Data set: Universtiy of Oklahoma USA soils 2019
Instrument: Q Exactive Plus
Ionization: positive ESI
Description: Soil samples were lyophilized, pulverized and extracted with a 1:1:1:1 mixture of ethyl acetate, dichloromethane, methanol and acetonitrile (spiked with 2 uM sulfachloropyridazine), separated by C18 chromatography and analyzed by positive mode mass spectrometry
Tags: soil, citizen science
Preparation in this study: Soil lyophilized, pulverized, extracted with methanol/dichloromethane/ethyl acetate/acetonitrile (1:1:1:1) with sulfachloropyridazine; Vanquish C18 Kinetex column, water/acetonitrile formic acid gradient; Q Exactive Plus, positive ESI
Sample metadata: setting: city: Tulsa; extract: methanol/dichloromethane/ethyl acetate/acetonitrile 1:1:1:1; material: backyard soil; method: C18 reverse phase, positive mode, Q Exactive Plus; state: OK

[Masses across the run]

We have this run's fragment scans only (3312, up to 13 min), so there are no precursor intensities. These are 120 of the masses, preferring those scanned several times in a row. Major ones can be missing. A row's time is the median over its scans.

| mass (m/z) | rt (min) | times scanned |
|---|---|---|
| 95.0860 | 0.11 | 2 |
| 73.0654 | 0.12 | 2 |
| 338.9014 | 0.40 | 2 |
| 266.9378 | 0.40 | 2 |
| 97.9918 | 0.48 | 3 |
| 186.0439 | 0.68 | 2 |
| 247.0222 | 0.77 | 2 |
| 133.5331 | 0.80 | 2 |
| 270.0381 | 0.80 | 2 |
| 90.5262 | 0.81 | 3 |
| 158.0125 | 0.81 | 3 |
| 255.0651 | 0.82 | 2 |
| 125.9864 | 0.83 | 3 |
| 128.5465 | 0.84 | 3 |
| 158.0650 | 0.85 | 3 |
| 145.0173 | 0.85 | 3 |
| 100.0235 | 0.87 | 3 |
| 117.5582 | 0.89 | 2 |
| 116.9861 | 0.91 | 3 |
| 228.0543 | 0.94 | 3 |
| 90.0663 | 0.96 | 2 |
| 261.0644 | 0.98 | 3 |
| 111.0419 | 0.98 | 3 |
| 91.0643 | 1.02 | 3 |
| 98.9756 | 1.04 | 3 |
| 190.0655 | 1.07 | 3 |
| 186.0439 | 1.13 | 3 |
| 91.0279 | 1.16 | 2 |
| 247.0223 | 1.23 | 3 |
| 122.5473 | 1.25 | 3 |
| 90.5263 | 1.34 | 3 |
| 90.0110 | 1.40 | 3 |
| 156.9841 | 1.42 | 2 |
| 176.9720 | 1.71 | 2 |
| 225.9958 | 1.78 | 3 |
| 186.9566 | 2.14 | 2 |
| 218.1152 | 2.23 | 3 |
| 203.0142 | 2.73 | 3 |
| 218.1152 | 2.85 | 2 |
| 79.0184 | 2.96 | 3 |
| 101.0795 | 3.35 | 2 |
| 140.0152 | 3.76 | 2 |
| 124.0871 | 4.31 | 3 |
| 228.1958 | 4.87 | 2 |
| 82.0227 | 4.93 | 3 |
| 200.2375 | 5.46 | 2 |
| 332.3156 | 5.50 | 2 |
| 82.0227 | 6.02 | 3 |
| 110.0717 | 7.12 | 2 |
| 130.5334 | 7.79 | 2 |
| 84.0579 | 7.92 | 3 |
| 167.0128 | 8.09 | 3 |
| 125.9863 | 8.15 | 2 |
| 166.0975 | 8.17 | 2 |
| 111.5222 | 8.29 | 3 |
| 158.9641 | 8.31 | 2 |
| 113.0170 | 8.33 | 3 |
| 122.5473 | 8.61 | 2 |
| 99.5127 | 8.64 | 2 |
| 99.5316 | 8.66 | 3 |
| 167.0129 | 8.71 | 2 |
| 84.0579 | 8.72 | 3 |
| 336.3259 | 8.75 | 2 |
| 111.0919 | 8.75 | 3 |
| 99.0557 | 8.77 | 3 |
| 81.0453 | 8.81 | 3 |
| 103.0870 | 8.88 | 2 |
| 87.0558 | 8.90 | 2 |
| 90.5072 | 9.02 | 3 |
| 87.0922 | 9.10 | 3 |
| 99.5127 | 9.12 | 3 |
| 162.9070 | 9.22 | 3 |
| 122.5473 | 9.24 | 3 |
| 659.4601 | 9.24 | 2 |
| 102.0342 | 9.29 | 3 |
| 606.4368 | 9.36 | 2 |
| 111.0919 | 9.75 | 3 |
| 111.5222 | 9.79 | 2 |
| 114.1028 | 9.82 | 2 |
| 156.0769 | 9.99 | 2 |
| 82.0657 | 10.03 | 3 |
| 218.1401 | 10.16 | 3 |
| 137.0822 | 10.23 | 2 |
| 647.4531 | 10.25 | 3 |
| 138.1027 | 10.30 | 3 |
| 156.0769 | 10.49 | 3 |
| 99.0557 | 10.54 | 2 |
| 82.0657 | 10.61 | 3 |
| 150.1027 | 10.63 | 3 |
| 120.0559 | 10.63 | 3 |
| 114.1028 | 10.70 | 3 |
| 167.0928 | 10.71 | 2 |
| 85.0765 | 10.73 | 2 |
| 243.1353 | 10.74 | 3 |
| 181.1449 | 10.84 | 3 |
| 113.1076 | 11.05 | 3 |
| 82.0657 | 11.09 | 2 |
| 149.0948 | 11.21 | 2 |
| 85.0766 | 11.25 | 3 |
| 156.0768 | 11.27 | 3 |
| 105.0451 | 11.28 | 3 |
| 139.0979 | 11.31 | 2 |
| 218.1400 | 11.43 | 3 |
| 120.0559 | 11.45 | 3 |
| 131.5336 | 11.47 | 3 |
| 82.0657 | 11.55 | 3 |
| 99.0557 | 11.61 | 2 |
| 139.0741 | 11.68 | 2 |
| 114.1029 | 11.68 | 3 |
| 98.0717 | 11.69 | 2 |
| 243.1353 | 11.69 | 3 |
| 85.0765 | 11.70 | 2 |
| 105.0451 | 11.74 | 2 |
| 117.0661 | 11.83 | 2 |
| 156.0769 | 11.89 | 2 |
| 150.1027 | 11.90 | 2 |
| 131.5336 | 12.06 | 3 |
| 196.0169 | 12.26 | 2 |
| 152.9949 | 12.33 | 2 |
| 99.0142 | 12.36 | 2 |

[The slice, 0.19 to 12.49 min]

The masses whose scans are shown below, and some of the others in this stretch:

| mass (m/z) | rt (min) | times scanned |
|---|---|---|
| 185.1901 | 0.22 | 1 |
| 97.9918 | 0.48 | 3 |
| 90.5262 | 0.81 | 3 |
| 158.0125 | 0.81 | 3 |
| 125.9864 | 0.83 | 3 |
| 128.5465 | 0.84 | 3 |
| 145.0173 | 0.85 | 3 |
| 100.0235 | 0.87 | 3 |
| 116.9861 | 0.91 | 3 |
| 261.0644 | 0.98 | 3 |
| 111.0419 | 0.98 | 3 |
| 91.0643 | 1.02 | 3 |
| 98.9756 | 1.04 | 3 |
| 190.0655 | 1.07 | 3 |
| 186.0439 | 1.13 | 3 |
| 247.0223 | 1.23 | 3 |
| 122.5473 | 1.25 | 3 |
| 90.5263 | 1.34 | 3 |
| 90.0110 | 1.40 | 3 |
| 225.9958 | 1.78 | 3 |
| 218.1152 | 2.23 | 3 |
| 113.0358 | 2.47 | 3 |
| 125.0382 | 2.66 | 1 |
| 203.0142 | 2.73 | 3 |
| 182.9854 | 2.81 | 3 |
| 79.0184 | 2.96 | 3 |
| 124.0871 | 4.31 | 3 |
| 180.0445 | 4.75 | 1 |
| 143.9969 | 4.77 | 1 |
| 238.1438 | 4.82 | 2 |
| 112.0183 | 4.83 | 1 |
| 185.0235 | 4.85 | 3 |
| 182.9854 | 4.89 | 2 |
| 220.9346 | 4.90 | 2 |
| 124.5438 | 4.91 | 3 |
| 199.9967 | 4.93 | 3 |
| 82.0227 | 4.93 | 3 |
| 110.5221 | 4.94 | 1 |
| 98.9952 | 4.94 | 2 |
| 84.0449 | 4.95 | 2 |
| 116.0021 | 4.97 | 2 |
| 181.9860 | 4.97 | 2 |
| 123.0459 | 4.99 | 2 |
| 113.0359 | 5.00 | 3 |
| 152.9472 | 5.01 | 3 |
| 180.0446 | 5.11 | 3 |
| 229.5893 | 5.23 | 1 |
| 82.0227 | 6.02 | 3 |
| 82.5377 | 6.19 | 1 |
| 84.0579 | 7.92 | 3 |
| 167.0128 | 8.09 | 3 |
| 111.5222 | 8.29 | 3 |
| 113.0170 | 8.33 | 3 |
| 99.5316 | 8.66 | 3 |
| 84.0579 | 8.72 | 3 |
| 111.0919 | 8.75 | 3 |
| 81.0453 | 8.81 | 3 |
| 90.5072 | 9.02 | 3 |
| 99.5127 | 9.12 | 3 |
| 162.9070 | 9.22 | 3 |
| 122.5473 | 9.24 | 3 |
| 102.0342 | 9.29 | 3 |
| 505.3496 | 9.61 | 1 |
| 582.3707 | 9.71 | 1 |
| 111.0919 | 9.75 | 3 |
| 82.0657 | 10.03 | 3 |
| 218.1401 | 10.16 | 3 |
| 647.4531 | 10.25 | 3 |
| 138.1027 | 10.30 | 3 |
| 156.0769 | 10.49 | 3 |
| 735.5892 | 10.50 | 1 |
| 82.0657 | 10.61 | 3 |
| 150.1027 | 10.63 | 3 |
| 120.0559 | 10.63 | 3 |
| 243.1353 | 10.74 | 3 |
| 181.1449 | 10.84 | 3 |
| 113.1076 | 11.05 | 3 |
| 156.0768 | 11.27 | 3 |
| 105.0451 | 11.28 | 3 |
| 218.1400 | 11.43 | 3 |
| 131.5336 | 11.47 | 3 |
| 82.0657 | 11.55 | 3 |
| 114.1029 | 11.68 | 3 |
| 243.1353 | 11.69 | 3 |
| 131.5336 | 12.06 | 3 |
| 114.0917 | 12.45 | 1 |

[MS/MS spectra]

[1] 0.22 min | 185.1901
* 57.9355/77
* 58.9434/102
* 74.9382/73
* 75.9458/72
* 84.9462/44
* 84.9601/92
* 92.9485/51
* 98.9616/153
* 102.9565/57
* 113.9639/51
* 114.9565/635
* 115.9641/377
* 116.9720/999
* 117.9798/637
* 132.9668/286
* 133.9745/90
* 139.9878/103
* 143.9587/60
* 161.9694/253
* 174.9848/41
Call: Likely inorganic or metal-containing ion.

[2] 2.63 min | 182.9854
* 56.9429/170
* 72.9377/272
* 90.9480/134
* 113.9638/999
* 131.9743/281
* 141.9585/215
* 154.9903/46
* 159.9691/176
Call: Likely inorganic or metal-containing ion.

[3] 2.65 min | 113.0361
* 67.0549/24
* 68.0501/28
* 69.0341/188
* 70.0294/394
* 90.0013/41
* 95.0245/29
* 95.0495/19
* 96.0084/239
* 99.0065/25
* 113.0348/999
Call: [M+H]+ of C4H4N2O2; best candidate, uncertain: Uracil, O=c1cc[nH]c(=O)[nH]1.
Peak assignments: m/z 70.0294 C3H4NO+ | m/z 95.0245 C4H3N2O+ | m/z 96.0084 C4H2NO2+ | m/z 113.0348 C4H5N2O2+ (precursor)
Ranked candidates for C4H4N2O2 [M+H]+: Uracil, O=c1cc[nH]c(=O)[nH]1 (51%) | not listed (49%)

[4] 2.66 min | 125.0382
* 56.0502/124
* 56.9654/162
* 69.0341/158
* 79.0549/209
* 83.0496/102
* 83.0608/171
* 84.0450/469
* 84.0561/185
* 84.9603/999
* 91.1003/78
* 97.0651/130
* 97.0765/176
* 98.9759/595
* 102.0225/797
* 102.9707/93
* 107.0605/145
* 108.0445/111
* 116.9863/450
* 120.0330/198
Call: No formula scored well. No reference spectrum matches.

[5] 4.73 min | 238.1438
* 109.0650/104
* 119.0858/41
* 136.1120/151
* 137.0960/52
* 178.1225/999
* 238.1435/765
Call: Likely formula C13H19NO3 ([M+H]+, ion C13H20NO3+).
Peak assignments: m/z 109.0650 C7H9O+ | m/z 119.0858 C9H11+ | m/z 136.1120 C9H14N+ | m/z 137.0960 C9H13O+ | m/z 178.1225 C11H16NO+ | m/z 238.1435 C13H20NO3+ (precursor)

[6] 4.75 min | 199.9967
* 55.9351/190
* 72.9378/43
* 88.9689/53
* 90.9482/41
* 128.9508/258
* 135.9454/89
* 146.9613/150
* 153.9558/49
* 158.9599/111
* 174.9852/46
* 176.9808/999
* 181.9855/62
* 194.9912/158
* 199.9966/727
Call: Likely inorganic or metal-containing ion.

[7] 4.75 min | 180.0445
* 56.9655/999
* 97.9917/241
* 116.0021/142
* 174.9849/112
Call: Probably not a sample metabolite as such: calcium adduct ion, CaC6H10N3O+.

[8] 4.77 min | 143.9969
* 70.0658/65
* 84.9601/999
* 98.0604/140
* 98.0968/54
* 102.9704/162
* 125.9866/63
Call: Probably not a sample metabolite as such: calcium adduct ion, CaC4H5N2Na+. This scan alone may not settle the call.

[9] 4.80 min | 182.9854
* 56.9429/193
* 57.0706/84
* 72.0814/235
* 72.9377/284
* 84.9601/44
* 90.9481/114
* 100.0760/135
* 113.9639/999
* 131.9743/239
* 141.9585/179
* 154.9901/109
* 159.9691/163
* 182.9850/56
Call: Probably not a sample metabolite as such: iron adduct ion, FeC5H7N2O2+.

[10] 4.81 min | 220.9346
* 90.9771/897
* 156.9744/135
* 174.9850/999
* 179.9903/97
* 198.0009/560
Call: Likely inorganic or metal-containing ion.

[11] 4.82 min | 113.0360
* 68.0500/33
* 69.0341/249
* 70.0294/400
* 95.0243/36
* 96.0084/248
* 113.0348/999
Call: [M+H]+ of C4H4N2O2; best candidate, uncertain: Uracil, O=c1cc[nH]c(=O)[nH]1.
Peak assignments: m/z 70.0294 C3H4NO+ | m/z 95.0243 C4H3N2O+ | m/z 96.0084 C4H2NO2+ | m/z 113.0348 C4H5N2O2+ (precursor)
Ranked candidates for C4H4N2O2 [M+H]+: Uracil, O=c1cc[nH]c(=O)[nH]1 (52%) | not listed (48%)

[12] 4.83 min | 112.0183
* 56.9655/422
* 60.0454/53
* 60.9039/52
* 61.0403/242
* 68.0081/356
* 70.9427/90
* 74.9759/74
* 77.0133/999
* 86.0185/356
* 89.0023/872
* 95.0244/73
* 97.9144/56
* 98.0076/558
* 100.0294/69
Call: Fragments with one fitting formula: 60.0454 C2H6NO+. No formula scored well. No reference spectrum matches.

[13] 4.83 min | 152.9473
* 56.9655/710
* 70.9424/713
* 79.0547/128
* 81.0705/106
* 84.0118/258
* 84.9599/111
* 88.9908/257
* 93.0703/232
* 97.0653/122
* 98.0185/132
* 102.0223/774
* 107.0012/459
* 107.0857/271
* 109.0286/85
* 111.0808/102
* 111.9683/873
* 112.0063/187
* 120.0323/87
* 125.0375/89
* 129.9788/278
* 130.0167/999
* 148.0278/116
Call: No formula scored well. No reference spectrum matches.

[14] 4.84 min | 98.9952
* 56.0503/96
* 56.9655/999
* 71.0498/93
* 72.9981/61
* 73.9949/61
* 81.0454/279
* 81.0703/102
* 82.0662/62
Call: Likely inorganic or metal-containing ion. This scan alone may not settle the call.

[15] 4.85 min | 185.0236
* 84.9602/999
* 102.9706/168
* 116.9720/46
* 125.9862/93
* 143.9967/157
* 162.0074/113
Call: Probably not a sample metabolite as such: calcium adduct ion, CaC5H9N2O3+.

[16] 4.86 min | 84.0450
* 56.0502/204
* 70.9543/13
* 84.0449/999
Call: Likely formula C4H5NO ([M+H]+, ion C4H6NO+).
Peak assignments: m/z 56.0502 C3H6N+ | m/z 84.0449 C4H6NO+ (precursor)

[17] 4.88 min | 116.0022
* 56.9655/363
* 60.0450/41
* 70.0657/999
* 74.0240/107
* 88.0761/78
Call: No formula scored well. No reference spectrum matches.

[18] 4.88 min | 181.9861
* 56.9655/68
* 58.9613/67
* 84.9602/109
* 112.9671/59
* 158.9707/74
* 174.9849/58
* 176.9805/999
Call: Likely inorganic or metal-containing ion.

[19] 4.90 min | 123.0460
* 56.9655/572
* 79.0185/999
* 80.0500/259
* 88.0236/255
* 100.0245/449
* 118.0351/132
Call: Fragments with one fitting formula: 79.0185 C5H3O+. No formula scored well. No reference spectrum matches.

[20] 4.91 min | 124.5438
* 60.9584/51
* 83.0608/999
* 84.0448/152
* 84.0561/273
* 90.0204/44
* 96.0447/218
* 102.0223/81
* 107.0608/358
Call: No formula scored well. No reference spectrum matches.

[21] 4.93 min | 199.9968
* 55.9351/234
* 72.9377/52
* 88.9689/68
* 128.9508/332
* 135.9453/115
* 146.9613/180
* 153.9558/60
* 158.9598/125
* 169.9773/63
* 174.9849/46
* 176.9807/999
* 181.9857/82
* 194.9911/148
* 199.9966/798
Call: Likely inorganic or metal-containing ion.

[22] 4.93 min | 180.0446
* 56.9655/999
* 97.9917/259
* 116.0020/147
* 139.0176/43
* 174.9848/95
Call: Probably not a sample metabolite as such: calcium adduct ion, CaC6H10N3O+.

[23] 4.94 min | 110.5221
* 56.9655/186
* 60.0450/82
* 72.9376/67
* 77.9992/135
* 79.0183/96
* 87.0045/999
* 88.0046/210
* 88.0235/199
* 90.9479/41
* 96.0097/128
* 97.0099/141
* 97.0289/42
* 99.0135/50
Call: No formula scored well. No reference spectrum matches.

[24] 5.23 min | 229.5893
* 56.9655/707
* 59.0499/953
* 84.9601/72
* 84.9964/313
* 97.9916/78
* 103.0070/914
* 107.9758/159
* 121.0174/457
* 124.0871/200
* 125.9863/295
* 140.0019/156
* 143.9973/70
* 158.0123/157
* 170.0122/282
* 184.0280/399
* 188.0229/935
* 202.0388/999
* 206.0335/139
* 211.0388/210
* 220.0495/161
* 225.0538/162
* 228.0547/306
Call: No formula scored well. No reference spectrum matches.

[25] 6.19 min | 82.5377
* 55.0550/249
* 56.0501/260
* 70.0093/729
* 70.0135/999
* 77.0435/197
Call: No formula scored well. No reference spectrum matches.

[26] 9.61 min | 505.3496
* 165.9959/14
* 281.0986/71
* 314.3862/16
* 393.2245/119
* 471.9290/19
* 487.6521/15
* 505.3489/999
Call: Best ion formula, uncertain: C28H50NaO6+. This scan alone may not settle the call.
Peak assignments: m/z 281.0986 C12H18NaO6+ | m/z 393.2245 C20H34NaO6+ | m/z 505.3489 C28H50NaO6+ (precursor)

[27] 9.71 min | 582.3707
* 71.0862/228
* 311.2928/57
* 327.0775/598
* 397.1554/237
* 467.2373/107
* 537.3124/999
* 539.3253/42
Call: Mass differences fit C2H7N to 537.3124. Fragments with one fitting formula: 71.0862 C5H11+. No formula scored well. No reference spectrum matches.

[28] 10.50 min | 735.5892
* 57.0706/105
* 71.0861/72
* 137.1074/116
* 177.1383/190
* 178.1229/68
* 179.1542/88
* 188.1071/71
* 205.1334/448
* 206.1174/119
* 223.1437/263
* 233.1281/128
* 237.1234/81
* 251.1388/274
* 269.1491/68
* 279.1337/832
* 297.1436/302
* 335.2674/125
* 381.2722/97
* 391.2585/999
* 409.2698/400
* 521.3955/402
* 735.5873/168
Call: Fragments with one fitting formula: 137.1074 C8H13N2+, 71.0861 C5H11+, 57.0706 C4H9+. Ranked ion formulas (unconfirmed): C43H79N2O7+ 0.23. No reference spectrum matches.

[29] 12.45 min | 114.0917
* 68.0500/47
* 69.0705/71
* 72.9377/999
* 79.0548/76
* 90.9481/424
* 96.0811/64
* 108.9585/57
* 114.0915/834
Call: Best ion formula, uncertain: C6H12NO+. Some main peaks are unassigned, so the spectrum may be mixed.

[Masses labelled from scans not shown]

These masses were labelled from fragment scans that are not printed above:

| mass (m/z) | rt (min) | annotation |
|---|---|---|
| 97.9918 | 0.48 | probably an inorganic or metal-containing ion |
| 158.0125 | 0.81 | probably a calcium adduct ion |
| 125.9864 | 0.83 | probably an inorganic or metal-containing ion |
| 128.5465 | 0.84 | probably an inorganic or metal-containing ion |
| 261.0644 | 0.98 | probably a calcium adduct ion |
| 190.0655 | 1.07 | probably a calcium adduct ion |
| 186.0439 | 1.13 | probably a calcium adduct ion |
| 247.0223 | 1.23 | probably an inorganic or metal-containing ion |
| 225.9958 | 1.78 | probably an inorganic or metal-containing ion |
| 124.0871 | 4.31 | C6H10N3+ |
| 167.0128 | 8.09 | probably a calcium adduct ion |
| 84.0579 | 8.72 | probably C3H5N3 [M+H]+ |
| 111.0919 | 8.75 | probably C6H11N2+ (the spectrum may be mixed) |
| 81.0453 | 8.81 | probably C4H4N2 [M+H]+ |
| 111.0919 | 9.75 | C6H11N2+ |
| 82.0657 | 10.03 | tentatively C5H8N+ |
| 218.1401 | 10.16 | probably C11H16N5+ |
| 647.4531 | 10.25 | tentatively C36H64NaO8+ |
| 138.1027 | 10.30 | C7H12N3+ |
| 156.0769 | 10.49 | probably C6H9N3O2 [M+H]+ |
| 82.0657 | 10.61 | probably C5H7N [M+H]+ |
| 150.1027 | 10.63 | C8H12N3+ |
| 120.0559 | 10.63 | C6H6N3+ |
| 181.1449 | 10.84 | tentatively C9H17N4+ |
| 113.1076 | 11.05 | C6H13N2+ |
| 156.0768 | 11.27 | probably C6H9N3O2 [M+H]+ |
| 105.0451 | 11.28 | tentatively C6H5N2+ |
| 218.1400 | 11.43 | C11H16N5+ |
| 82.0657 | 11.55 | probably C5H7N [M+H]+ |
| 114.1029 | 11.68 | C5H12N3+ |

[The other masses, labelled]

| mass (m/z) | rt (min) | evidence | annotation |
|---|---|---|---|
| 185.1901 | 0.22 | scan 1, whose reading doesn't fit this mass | unassigned |
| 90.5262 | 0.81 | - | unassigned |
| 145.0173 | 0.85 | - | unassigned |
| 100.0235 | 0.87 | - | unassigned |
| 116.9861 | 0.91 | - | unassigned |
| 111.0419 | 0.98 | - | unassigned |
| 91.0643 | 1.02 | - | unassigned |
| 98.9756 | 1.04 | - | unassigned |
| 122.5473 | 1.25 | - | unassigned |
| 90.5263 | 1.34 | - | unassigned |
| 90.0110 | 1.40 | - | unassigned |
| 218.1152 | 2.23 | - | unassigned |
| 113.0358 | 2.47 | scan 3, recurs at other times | tentatively Uracil, C4H4N2O2 [M+H]+ (perhaps background, or a peak's tail) |
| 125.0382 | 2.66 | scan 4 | unassigned |
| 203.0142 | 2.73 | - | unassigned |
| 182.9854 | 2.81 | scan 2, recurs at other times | probably an inorganic or metal-containing ion (perhaps background, or a peak's tail) |
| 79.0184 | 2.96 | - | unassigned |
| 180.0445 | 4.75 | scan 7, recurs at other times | probably a calcium adduct ion (perhaps background, or a peak's tail) |
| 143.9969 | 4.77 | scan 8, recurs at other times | probably a calcium adduct ion (perhaps background, or a peak's tail) |
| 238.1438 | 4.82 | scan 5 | probably C13H19NO3 [M+H]+ |
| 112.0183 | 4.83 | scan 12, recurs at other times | unassigned (perhaps background, or a peak's tail) |
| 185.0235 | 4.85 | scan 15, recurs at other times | probably a calcium adduct ion (perhaps background, or a peak's tail) |
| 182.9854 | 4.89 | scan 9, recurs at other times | probably an iron adduct ion (perhaps background, or a peak's tail) |
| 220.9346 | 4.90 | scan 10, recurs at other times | probably an inorganic or metal-containing ion (perhaps background, or a peak's tail) |
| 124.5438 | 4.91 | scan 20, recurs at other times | unassigned (perhaps background, or a peak's tail) |
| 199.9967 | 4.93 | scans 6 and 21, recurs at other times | probably an inorganic or metal-containing ion (perhaps background, or a peak's tail) |
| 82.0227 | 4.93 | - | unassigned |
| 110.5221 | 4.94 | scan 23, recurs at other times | unassigned (perhaps background, or a peak's tail) |
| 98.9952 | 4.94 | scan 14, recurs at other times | probably an inorganic or metal-containing ion (perhaps background, or a peak's tail) |
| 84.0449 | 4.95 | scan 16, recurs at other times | probably C4H5NO [M+H]+ (perhaps background, or a peak's tail) |
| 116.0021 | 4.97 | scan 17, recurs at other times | unassigned (perhaps background, or a peak's tail) |
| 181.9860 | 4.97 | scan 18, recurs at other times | probably an inorganic or metal-containing ion (perhaps background, or a peak's tail) |
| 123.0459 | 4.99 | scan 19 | unassigned |
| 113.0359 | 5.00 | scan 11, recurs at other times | tentatively Uracil, C4H4N2O2 [M+H]+ (perhaps background, or a peak's tail) |
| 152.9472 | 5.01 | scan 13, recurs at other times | unassigned (perhaps background, or a peak's tail) |
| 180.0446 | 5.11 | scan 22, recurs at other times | probably a calcium adduct ion (perhaps background, or a peak's tail) |
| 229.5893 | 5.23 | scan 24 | unassigned |
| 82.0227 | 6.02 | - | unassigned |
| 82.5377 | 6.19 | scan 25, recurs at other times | unassigned (perhaps background, or a peak's tail) |
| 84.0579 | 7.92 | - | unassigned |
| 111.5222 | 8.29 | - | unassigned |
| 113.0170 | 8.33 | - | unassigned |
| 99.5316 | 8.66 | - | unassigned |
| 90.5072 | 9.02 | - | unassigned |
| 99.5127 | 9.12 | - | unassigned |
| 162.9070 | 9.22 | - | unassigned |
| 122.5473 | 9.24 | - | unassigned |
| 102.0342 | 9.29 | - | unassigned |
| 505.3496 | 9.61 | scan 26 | tentatively C28H50NaO6+ |
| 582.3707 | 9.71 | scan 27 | unassigned |
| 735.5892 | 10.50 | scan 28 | unassigned |
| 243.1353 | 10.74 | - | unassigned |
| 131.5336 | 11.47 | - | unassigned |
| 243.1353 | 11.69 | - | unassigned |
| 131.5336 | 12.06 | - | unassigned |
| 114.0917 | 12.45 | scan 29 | tentatively C6H12NO+ (the spectrum may be mixed) |